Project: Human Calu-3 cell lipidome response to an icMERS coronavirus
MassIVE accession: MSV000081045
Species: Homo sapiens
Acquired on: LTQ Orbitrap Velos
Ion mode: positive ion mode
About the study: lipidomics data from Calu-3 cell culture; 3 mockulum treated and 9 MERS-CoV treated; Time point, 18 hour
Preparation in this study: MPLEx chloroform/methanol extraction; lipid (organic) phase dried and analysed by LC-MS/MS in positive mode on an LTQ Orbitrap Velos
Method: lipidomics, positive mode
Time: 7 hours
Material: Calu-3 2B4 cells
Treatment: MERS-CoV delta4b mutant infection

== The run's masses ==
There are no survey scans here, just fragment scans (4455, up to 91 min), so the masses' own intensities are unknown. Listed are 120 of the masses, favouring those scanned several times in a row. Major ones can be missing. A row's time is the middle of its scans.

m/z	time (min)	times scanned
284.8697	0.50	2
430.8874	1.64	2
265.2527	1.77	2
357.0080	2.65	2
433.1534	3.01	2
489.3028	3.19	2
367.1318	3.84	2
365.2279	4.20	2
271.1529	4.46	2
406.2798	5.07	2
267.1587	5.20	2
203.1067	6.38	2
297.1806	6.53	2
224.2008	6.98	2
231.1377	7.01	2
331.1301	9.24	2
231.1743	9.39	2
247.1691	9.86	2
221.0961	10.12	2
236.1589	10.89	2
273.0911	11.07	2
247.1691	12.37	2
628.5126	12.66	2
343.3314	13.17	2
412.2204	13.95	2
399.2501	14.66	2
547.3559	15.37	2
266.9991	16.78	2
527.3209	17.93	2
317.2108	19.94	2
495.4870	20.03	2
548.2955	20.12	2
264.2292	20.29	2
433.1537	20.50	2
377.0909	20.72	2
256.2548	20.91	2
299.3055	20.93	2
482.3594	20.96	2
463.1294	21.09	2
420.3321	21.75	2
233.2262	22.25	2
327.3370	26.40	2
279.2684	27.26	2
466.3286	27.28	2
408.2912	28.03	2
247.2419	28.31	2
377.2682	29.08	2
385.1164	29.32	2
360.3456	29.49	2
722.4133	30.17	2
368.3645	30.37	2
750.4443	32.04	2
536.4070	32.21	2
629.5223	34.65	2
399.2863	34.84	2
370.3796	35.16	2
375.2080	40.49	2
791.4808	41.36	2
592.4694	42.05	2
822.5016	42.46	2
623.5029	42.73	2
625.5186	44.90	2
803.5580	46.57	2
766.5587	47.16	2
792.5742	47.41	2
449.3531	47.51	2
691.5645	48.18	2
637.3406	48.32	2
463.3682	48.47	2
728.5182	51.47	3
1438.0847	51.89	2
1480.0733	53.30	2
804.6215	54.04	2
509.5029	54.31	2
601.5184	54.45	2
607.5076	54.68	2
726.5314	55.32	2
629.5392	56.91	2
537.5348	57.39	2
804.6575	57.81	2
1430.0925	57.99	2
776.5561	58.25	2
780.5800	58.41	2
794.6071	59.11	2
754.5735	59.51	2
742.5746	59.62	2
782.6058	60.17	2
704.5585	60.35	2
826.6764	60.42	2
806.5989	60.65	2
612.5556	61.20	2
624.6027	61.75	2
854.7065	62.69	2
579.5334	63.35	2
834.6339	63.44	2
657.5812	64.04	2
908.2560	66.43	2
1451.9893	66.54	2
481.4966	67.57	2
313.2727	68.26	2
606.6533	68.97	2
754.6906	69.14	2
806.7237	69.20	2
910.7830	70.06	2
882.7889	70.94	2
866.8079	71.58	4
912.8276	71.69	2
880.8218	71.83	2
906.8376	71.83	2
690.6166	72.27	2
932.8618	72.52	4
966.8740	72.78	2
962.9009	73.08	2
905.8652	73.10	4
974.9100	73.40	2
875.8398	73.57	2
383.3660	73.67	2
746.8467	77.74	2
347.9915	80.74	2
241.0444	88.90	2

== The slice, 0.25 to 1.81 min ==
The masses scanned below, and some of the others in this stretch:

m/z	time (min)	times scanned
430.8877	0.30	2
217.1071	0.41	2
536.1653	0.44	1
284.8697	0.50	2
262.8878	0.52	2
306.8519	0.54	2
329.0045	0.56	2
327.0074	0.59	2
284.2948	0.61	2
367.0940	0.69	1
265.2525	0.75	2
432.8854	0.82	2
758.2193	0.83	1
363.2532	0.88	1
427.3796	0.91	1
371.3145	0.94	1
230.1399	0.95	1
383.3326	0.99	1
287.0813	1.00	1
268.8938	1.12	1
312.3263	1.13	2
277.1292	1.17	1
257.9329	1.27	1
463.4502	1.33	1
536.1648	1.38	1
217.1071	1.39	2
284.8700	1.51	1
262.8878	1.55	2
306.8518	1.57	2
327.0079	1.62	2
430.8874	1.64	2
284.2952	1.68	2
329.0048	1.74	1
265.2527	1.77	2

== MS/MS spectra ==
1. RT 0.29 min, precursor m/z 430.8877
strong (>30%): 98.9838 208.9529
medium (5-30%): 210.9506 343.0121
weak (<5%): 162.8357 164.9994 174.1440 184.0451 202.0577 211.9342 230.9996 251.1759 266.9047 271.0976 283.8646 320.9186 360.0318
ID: Likely inorganic or metal-containing ion. (p = 0.80)

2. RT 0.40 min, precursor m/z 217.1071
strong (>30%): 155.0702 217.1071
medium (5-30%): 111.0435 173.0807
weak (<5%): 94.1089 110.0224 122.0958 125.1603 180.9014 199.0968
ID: Tentative composition C10H17O5+. The call may need more than this one scan. (p = 0.53).
Structure candidates, most likely first: 0.06 bis(2-hydroxyethyl) hexanedioate, O=C(CCCCC(=O)OCCO)OCCO as [M+H-H2O]+; 0.06 Lactone G (AA-DEG), O=C1CCCCC(=O)OCCOCCO1 as [M+H]+; 0.04 6-[2-(2-hydroxyethoxy)ethoxy]-6-oxohexanoic acid, O=C(O)CCCCC(=O)OCCOCCO as [M+H-H2O]+; 0.84 something else
Peak assignments: 111.0435 C6H7O2+; 155.0702 C8H11O3+ (C2H6O2 lost); 173.0807 C8H13O4+ (C2H4O lost); 199.0968 C10H15O4+ (H2O lost); 217.1071 precursor

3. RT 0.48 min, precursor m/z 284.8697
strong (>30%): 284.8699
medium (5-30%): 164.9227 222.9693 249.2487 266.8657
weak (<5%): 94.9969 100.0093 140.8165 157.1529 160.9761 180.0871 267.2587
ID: Likely inorganic or metal-containing ion. (p = 0.80)

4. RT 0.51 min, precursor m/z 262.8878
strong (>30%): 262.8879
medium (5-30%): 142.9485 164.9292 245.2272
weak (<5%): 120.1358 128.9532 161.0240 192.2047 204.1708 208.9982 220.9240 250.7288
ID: Likely inorganic or metal-containing ion. (p = 0.80)

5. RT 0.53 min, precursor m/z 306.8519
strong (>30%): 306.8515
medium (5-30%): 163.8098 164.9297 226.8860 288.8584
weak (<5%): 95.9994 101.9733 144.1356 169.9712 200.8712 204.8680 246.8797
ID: Likely inorganic or metal-containing ion. This scan alone may not settle the call. (p = 0.78)

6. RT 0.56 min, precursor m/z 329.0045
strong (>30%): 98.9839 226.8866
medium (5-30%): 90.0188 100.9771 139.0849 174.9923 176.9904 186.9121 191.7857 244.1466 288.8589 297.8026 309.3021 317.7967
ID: Likely inorganic or metal-containing ion. (p = 0.80)

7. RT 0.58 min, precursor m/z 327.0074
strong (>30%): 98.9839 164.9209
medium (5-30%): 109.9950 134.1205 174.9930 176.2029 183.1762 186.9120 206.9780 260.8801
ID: Tentative composition C9H19Cl3O4P+. (p = 0.57). Likely class: Organic phosphoric acids and derivatives.
Structure candidates for C9H18Cl3O4P [M+H]+, most likely first: 0.20 Tris(1-chloro-2-propyl)phosphate, CC(CCl)OP(=O)(OC(C)CCl)OC(C)CCl; 0.80 something else

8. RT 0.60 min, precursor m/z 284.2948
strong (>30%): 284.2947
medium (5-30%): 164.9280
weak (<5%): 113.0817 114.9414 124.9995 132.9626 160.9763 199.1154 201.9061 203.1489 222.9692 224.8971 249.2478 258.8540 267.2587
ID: Tentative composition C18H38NO+.

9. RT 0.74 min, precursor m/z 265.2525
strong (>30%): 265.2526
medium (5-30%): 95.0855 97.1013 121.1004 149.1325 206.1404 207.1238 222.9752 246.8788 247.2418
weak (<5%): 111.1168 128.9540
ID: Composition C18H33O+; not identified further.

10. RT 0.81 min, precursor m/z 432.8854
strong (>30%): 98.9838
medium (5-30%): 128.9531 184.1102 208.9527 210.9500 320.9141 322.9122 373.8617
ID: Likely inorganic or metal-containing ion. (p = 0.80)

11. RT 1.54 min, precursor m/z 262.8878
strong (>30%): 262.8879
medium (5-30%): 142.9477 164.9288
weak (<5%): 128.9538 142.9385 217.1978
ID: Likely inorganic or metal-containing ion. (p = 0.65)

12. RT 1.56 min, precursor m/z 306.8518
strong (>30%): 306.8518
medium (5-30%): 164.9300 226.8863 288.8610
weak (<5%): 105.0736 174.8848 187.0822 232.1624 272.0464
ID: Likely inorganic or metal-containing ion. This scan alone may not settle the call. (p = 0.78)

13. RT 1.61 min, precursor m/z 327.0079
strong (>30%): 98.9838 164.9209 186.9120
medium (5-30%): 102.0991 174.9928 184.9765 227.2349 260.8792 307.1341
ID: Tentative composition C9H19Cl3O4P+.

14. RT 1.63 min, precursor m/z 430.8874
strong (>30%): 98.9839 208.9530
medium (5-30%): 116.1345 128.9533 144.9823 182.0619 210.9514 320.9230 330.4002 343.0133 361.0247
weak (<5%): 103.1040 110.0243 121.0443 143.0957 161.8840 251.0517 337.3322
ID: Likely inorganic or metal-containing ion. (p = 0.80)

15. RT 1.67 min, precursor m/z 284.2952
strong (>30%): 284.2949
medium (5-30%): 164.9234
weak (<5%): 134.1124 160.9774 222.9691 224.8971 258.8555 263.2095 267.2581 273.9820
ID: Tentative composition C18H38NO+.

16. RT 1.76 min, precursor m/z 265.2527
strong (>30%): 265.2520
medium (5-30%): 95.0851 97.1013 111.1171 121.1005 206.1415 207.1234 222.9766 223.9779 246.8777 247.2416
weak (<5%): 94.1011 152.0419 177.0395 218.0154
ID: Composition C18H33O+; not identified further.

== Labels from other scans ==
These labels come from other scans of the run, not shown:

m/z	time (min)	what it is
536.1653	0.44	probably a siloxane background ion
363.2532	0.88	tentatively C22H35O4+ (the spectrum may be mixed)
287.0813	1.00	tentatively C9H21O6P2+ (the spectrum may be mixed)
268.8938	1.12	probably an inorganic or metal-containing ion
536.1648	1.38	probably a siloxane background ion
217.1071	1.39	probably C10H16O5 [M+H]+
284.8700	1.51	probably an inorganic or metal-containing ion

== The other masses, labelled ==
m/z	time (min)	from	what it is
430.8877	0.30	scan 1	probably an inorganic or metal-containing ion
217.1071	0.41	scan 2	tentatively C10H17O5+
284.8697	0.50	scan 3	probably an inorganic or metal-containing ion
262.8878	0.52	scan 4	probably an inorganic or metal-containing ion
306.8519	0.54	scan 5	probably an inorganic or metal-containing ion
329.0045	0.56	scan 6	probably an inorganic or metal-containing ion
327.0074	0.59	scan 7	tentatively C9H19Cl3O4P+
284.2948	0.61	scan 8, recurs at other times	tentatively C18H38NO+ (perhaps background, or a peak's tail)
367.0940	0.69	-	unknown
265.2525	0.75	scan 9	probably C18H33O+
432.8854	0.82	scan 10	probably an inorganic or metal-containing ion
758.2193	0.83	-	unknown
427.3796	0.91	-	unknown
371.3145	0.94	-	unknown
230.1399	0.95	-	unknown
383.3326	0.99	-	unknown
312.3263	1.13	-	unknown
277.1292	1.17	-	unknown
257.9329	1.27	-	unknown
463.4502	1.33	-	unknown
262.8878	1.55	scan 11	probably an inorganic or metal-containing ion
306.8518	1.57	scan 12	probably an inorganic or metal-containing ion
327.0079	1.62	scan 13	tentatively C9H19Cl3O4P+
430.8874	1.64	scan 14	probably an inorganic or metal-containing ion
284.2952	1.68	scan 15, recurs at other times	tentatively C18H38NO+ (perhaps background, or a peak's tail)
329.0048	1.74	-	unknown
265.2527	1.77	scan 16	probably C18H33O+